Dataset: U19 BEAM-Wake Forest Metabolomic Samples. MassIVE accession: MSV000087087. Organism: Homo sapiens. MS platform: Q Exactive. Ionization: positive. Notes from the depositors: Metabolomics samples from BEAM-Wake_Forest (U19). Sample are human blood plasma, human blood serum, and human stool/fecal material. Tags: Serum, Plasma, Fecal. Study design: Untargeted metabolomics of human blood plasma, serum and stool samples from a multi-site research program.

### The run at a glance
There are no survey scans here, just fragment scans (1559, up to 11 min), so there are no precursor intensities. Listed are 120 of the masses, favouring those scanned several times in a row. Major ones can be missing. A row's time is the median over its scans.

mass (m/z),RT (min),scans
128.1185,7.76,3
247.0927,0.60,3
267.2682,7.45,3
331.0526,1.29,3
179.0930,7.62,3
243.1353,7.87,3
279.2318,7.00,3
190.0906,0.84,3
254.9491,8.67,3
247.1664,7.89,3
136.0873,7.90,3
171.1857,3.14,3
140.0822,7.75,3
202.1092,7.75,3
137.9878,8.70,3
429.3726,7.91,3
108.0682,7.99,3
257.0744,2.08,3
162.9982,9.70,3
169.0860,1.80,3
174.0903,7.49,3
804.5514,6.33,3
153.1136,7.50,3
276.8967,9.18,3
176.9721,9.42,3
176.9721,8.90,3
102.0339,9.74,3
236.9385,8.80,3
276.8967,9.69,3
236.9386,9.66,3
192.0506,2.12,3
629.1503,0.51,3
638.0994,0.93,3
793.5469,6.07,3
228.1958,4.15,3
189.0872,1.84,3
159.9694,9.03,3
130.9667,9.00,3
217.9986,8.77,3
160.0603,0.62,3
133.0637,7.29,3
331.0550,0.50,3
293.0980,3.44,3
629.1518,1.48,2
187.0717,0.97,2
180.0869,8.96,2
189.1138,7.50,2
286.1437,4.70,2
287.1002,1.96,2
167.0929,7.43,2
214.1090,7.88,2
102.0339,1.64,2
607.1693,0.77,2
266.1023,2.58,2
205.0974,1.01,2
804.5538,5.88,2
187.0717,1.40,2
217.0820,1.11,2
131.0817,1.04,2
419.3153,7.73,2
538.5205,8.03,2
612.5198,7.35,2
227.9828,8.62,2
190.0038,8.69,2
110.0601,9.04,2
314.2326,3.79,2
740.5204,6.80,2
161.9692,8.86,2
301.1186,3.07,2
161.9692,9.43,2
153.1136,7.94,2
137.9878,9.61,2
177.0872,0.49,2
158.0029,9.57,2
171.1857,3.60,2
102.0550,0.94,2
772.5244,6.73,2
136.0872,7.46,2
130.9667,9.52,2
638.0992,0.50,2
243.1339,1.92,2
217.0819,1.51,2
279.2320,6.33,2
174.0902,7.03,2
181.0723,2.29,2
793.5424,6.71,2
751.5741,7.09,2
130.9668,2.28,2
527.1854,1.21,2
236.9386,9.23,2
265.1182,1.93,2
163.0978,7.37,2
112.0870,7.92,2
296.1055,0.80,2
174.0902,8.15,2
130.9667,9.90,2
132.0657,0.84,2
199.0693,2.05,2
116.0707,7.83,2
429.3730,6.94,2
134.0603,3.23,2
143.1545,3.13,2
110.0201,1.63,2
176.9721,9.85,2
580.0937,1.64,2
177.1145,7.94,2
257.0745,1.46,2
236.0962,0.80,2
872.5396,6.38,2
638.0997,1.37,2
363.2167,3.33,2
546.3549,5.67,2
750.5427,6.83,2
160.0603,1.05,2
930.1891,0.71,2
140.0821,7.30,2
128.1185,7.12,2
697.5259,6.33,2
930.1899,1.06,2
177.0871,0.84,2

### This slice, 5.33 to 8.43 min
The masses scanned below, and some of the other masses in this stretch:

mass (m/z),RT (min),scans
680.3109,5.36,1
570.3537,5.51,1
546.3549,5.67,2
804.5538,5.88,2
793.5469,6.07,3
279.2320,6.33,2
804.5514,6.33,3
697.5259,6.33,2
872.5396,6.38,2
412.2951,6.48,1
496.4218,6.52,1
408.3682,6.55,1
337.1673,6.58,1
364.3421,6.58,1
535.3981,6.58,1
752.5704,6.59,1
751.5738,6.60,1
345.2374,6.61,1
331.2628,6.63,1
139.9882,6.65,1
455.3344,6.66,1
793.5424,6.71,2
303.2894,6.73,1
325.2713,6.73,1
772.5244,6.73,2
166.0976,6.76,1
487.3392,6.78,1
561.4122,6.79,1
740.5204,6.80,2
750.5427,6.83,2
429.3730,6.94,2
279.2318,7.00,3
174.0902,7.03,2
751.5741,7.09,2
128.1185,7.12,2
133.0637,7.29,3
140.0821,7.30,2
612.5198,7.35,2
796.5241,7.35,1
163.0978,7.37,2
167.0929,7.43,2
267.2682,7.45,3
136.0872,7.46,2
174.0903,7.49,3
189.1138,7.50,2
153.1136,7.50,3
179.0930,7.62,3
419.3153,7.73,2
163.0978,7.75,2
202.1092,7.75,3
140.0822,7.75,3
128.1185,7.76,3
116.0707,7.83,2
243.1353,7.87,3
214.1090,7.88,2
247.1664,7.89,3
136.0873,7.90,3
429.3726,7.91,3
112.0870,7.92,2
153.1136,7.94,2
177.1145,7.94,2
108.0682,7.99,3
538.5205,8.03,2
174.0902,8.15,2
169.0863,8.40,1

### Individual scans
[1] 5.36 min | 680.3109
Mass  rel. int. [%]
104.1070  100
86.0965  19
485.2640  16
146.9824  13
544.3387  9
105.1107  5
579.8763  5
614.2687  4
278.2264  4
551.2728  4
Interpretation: Low-mass fragments fit 104.1070 C5H14NO+, 86.0965 C5H12N+.

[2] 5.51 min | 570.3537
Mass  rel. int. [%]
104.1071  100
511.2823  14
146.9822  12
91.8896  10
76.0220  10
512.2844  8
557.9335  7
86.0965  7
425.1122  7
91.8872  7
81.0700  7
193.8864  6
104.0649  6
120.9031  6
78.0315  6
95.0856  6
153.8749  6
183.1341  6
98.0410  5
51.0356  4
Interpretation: Tentatively the lipid LPC 20:2 (C28H54NO7P, [M+Na]+). A better scan would help confirm this. (p = 0.51).
Peak formulas, by exact mass: 78.0315 C3H5NNa+ | 81.0700 C6H9+ | 86.0965 C5H12N+ | 95.0856 C7H11+ | 104.1071 C5H14NO+ | 146.9822 C2H5NaO4P+

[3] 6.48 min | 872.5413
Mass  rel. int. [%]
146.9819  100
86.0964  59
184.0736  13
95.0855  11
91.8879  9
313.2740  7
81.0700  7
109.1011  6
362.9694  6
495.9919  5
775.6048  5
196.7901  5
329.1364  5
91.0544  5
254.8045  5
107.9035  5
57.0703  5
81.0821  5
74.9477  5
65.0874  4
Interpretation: Tentative composition C47H80NNaO10P+. Another ion of the same compound would help confirm this. (p = 0.50).
Peak formulas, by exact mass: 57.0703 C4H9+ | 81.0700 C6H9+ | 86.0964 C5H12N+ | 91.0544 C7H7+ | 95.0855 C7H11+ | 109.1011 C8H13+ | 146.9819 C2H5NaO4P+ | 313.2740 C19H37O3+

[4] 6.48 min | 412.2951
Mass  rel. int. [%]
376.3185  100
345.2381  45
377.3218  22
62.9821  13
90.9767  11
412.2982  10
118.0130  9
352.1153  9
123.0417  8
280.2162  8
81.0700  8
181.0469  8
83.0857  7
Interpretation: Losses from the precursor: HCl to 376.3185. Low-mass fragments fit 83.0857 C6H11+, 81.0700 C6H9+.

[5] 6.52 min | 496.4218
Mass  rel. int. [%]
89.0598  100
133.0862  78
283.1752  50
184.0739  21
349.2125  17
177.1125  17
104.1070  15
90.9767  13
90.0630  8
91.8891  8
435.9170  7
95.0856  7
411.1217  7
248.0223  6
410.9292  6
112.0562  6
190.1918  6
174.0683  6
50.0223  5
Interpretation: Likely formula C26H54O7 ([M+NH4]+, ion C26H58NO7+). A better scan would help confirm this. (p = 0.85).
Candidates for C26H54O7 [M+NH4]+, with the chance of each: 3,6,9,12,15,18-Hexaoxadotriacontan-1-ol, CCCCCCCCCCCCCCOCCOCCOCCOCCOCCOCCO (28%) | CCCCCCCCCCCCC(C)OCCOCCOCCOCCOCCOCCO (in silico) (5%) | something else (67%)
Peak formulas, by exact mass: 95.0856 C7H11+ | 283.1752 C12H27O7+

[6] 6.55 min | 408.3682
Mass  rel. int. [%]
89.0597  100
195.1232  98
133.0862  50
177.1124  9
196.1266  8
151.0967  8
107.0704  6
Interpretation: [M+NH4]+ of C22H46O5; a weak lead is 2-[2-[2-(2-tetradecoxyethoxy)ethoxy]ethoxy]ethanol, CCCCCCCCCCCCCCOCCOCCOCCOCCO or something close to it. (p = 0.64).
Peak formulas, by exact mass: 107.0704 C4H11O3+ | 151.0967 C6H15O4+ | 195.1232 C8H19O5+

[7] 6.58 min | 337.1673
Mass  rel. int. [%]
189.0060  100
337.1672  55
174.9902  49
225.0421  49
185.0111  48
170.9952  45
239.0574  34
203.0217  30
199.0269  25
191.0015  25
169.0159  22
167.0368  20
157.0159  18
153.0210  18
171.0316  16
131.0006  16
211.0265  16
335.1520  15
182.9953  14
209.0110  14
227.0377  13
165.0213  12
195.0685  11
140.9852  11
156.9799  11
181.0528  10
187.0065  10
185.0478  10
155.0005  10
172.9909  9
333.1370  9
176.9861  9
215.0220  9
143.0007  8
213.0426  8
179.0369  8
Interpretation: Reads as metal adduct ion. (p = 0.88)

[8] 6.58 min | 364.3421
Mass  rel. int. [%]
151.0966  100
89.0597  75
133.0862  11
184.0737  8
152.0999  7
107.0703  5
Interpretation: [M+NH4]+ of C20H42O4; a weak lead is 2-[2-(2-tetradecoxyethoxy)ethoxy]ethanol, CCCCCCCCCCCCCCOCCOCCOCCO or something close to it. (p = 0.51). Likely class: Organooxygen compounds.
Peak formulas, by exact mass: 107.0703 C4H11O3+ | 151.0966 C6H15O4+

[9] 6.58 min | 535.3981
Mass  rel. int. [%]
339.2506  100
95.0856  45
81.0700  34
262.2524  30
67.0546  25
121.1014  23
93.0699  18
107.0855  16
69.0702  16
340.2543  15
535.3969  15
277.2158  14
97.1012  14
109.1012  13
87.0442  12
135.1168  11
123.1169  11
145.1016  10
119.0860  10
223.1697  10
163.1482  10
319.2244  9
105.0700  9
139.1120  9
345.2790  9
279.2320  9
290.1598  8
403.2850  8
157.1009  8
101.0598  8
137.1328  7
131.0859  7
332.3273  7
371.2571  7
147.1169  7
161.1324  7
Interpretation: Low-mass fragments fit 163.1482 C12H19+, 161.1324 C12H17+, 157.1009 C12H13+, 147.1169 C11H15+, 145.1016 C11H13+, 139.1120 C9H15O+, 137.1328 C10H17+, 135.1168 C10H15+, 131.0859 C10H11+, 123.1169 C9H15+, 121.1014 C9H13+, 119.0860 C9H11+, 109.1012 C8H13+, 107.0855 C8H11+, 105.0700 C8H9+, 101.0598 C5H9O2+, 97.1012 C7H13+, 95.0856 C7H11+, 93.0699 C7H9+, 87.0442 C4H7O2+, 81.0700 C6H9+, 69.0702 C5H9+, 67.0546 C5H7+.

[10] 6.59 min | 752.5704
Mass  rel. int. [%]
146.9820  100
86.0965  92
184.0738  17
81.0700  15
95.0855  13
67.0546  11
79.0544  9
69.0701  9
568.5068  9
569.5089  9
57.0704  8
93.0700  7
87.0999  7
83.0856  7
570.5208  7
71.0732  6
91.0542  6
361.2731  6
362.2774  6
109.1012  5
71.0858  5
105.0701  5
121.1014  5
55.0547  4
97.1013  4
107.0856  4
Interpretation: Low-mass fragments fit 109.1012 C8H13+, 105.0701 C8H9+, 95.0855 C7H11+, 93.0700 C7H9+, 91.0542 C7H7+, 86.0965 C5H12N+, 83.0856 C6H11+, 81.0700 C6H9+, 79.0544 C6H7+, 71.0858 C5H11+, 69.0701 C5H9+, 67.0546 C5H7+, 57.0704 C4H9+.

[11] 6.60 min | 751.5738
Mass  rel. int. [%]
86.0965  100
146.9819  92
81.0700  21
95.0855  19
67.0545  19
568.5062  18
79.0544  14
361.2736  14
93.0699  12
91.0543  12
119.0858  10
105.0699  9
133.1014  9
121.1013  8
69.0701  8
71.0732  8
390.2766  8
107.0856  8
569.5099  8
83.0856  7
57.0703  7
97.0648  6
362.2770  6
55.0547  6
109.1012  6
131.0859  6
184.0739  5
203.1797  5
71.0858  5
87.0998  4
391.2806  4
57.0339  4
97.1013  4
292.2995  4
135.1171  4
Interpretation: Tentative composition C41H81N2NaO6P+. (p = 0.66).
Peak formulas, by exact mass: 55.0547 C4H7+ | 57.0339 C3H5O+ | 57.0703 C4H9+ | 67.0545 C5H7+ | 69.0701 C5H9+ | 71.0858 C5H11+ | 79.0544 C6H7+ | 81.0700 C6H9+ | 83.0856 C6H11+ | 86.0965 C5H12N+ | 91.0543 C7H7+ | 93.0699 C7H9+ | 95.0855 C7H11+ | 97.0648 C6H9O+ | 97.1013 C7H13+ | 105.0699 C8H9+ | 107.0856 C8H11+ | 109.1012 C8H13+ | 119.0858 C9H11+ | 121.1013 C9H13+ | 131.0859 C10H11+ | 133.1014 C10H13+ | 135.1171 C10H15+ | 146.9819 C2H5NaO4P+ | 203.1797 C15H23+ | 292.2995 C20H38N+ | 568.5062 C36H67NNaO2+

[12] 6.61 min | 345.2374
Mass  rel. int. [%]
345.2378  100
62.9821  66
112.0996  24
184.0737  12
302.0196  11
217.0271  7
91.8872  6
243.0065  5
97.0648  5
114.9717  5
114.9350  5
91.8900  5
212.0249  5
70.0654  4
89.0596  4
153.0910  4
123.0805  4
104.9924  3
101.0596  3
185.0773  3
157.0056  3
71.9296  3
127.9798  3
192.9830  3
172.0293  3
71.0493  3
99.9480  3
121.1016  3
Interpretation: Low-mass fragments fit 123.0805 C8H11O+, 101.0596 C5H9O2+, 97.0648 C6H9O+, 89.0596 C4H9O2+, 70.0654 C4H8N+.

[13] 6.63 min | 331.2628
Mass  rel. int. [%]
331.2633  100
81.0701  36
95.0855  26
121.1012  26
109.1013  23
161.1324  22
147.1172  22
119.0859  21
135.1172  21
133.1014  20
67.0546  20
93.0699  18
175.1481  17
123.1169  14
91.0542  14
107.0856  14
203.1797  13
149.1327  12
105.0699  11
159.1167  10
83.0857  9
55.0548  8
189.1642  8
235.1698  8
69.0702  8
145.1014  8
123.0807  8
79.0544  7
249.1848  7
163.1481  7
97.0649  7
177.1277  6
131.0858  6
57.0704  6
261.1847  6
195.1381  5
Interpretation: Tentatively the lipid FA 22:4;O (C22H36O3, [M+H-H2O]+). (p = 0.83).
Peak formulas, by exact mass: 55.0548 C4H7+ | 57.0704 C4H9+ | 67.0546 C5H7+ | 69.0702 C5H9+ | 79.0544 C6H7+ | 81.0701 C6H9+ | 83.0857 C6H11+ | 91.0542 C7H7+ | 93.0699 C7H9+ | 95.0855 C7H11+ | 97.0649 C6H9O+ | 105.0699 C8H9+ | 107.0856 C8H11+ | 109.1013 C8H13+ | 119.0859 C9H11+ | 121.1012 C9H13+ | 123.0807 C8H11O+ | 123.1169 C9H15+ | 131.0858 C10H11+ | 133.1014 C10H13+ | 135.1172 C10H15+ | 145.1014 C11H13+ | 147.1172 C11H15+ | 149.1327 C11H17+ | 159.1167 C12H15+ | 161.1324 C12H17+ | 163.1481 C12H19+ | 175.1481 C13H19+ | 177.1277 C12H17O+ | 189.1642 C14H21+ | 195.1381 C12H19O2+ | 203.1797 C15H23+ | 235.1698 C15H23O2+ | 249.1848 C16H25O2+ | 261.1847 C17H25O2+ | 331.2633 C22H35O2+ precursor

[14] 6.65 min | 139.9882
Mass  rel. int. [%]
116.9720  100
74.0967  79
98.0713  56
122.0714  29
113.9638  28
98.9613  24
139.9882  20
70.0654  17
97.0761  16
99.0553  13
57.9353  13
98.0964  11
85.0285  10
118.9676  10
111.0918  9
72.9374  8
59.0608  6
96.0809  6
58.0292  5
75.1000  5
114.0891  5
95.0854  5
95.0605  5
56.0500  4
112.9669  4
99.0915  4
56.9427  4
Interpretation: Reads as inorganic or metal-containing ion. A better scan would help confirm this. (p = 0.78)

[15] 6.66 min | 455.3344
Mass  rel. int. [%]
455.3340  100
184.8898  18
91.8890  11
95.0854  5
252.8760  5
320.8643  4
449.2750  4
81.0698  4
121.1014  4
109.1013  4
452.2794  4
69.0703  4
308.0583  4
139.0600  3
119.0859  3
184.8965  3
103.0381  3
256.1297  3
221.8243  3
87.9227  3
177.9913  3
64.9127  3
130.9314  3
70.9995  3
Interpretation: Tentative composition C24H48NaO6+. A better scan would help confirm this.

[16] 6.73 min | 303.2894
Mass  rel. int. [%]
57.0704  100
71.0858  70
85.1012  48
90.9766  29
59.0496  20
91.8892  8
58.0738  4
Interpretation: [M+H]+ of C18H38O3; a weak lead is 1-(1-dodecoxypropan-2-yloxy)propan-2-ol, CCCCCCCCCCCCOCC(C)OCC(C)O or something close to it. (p = 0.53). Likely class: Organooxygen compounds.
Peak formulas, by exact mass: 57.0704 C4H9+ | 59.0496 C3H7O+ | 71.0858 C5H11+ | 85.1012 C6H13+

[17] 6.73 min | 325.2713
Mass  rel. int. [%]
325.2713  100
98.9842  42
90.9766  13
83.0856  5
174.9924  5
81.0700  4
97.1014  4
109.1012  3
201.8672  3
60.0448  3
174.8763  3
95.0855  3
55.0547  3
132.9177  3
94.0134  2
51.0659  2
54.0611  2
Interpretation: Comes out with scan 16, and the two masses fit one molecule, C18H38O3, as [M+H]+ there and [M+Na]+ here. That would make the ion C18H38NaO3+.

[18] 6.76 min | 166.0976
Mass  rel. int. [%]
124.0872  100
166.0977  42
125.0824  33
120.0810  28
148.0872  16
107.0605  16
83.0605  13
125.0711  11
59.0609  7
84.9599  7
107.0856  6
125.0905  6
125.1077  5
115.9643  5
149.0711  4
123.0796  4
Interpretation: Likely formula C8H11N3O ([M+H]+, ion C8H12N3O+). (p = 0.87).
Candidates for C8H11N3O [M+H]+, with the chance of each: N-(2,5-dimethylpyrimidin-4-yl)acetamide, CC(=O)Nc1nc(C)ncc1C (in silico) (9%) | CC(=O)Nc1cnc(C)nc1C (in silico) (4%) | CC(=O)Nc1nc(C)cnc1C (in silico) (4%) | something else (83%)
Peak formulas, by exact mass: 59.0609 C2H7N2+ | 83.0605 C4H7N2+ | 107.0605 C6H7N2+ | 124.0872 C6H10N3+ | 125.0711 C6H9N2O+ | 148.0872 C8H10N3+ | 149.0711 C8H9N2O+ | 166.0977 C8H12N3O+ precursor

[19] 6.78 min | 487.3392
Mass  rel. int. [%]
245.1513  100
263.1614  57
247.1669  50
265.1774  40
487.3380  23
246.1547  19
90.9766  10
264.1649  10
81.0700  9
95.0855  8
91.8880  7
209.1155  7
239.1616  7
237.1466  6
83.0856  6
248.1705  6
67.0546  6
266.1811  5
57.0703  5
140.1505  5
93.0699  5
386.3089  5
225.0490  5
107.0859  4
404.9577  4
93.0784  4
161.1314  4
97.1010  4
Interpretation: Tentative composition C28H48NaO5+. Another ion of the same compound would help confirm this. (p = 0.75).
Peak formulas, by exact mass: 57.0703 C4H9+ | 67.0546 C5H7+ | 81.0700 C6H9+ | 83.0856 C6H11+ | 93.0699 C7H9+ | 95.0855 C7H11+ | 97.1010 C7H13+ | 107.0859 C8H11+ | 209.1155 C10H18NaO3+ | 237.1466 C12H22NaO3+ | 239.1616 C12H24NaO3+ | 245.1513 C14H22NaO2+ | 247.1669 C14H24NaO2+ | 263.1614 C14H24NaO3+ | 265.1774 C14H26NaO3+ | 487.3380 C28H48NaO5+ precursor

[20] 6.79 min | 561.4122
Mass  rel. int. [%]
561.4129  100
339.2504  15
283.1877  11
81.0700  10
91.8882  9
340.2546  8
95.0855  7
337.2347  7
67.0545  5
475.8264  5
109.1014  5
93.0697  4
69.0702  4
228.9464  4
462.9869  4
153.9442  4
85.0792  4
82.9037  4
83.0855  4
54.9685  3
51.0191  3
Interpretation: Tentative composition C32H58NaO6+. A better scan would help confirm this. (p = 0.74).
Peak formulas, by exact mass: 67.0545 C5H7+ | 69.0702 C5H9+ | 81.0700 C6H9+ | 83.0855 C6H11+ | 93.0697 C7H9+ | 95.0855 C7H11+ | 109.1014 C8H13+ | 283.1877 C14H28NaO4+ | 337.2347 C18H34NaO4+ | 339.2504 C18H36NaO4+ | 561.4129 C32H58NaO6+ precursor

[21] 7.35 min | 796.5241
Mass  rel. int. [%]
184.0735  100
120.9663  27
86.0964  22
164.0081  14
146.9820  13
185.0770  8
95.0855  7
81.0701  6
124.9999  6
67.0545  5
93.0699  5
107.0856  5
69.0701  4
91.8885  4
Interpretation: Tentative composition C45H76NNaO7P+. (p = 0.83). Likely class: Glycerophospholipids. Another ion of the same compound would help confirm this.
Peak formulas, by exact mass: 67.0545 C5H7+ | 69.0701 C5H9+ | 81.0701 C6H9+ | 86.0964 C5H12N+ | 93.0699 C7H9+ | 95.0855 C7H11+ | 107.0856 C8H11+ | 146.9820 C2H5NaO4P+ | 164.0081 C2H8NNaO4P+

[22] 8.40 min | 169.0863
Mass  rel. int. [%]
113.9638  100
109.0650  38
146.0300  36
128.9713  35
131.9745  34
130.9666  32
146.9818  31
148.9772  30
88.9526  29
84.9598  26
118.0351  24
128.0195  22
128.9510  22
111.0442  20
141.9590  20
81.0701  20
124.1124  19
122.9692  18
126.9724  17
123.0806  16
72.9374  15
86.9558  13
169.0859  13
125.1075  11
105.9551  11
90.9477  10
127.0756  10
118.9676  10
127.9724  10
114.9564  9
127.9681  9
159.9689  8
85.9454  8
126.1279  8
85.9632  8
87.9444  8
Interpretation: Tentative composition C9H13O3+. This spectrum alone may not be enough to confirm it. Much of the strong signal is not assigned to this ion.

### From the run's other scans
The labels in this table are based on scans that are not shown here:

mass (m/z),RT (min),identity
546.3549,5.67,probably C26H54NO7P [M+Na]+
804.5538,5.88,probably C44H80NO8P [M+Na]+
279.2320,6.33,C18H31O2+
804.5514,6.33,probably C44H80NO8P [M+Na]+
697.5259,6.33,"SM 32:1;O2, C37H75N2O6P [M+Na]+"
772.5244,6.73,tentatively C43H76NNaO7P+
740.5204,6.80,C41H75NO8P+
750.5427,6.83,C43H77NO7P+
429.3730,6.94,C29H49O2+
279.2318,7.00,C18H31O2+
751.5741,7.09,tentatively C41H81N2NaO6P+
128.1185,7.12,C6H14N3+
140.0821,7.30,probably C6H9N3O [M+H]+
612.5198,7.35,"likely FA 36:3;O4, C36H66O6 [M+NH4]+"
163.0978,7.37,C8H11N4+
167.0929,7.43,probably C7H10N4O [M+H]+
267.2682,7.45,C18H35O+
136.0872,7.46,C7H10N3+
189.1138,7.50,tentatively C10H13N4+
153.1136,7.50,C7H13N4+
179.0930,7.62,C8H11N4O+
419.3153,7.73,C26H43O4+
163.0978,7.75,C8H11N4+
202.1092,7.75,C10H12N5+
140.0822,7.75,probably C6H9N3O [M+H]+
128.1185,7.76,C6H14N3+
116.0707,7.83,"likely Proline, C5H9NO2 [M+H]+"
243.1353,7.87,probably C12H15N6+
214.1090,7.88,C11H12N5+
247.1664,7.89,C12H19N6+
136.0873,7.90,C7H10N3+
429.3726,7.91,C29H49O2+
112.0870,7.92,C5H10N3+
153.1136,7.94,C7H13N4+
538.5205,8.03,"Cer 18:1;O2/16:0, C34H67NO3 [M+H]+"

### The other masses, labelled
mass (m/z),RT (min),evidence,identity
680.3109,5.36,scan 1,unknown
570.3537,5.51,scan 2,"tentatively LPC 20:2, C28H54NO7P [M+Na]+"
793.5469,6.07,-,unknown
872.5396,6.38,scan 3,tentatively C47H80NNaO10P+
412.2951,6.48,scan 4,unknown
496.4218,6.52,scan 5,probably C26H54O7 [M+NH4]+
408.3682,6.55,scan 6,"tentatively 2-[2-[2-(2-tetradecoxyethoxy)ethoxy]ethoxy]ethanol or an isomer, C22H46O5 [M+NH4]+, usually a lab contaminant"
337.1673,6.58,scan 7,probably a metal adduct ion
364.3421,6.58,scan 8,"tentatively 2-[2-(2-tetradecoxyethoxy)ethoxy]ethanol or an isomer, C20H42O4 [M+NH4]+, usually a lab contaminant"
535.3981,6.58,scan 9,unknown
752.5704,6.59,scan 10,unknown
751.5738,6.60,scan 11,tentatively C41H81N2NaO6P+
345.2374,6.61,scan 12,unknown
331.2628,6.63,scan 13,"tentatively FA 22:4;O, C22H36O3 [M+H-H2O]+"
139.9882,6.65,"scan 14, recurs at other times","probably an inorganic or metal-containing ion (perhaps background, or a peak's tail)"
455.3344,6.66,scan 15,tentatively C24H48NaO6+
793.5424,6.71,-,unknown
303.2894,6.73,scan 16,"tentatively 1-(1-dodecoxypropan-2-yloxy)propan-2-ol or an isomer, C18H38O3 [M+H]+, usually a lab contaminant"
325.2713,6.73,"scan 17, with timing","probably [M+Na]+ of the molecule that gives 303.2894 (tentatively 1-(1-dodecoxypropan-2-yloxy)propan-2-ol or an isomer), usually a lab contaminant"
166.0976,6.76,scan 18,probably C8H11N3O [M+H]+
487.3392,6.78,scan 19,tentatively C28H48NaO5+
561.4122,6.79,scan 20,tentatively C32H58NaO6+
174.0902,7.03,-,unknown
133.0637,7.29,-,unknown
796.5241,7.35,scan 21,tentatively C45H76NNaO7P+
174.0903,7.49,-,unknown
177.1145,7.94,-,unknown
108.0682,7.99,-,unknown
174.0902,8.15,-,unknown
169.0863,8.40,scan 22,tentatively C9H13O3+ (the spectrum may be mixed)

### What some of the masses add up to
- At 6.73 min, 2 masses probably come from one molecule, tentatively 1-(1-dodecoxypropan-2-yloxy)propan-2-ol or an isomer (C18H38O3), usually a lab contaminant: 303.2894 [M+H]+ and 325.2713 [M+Na]+.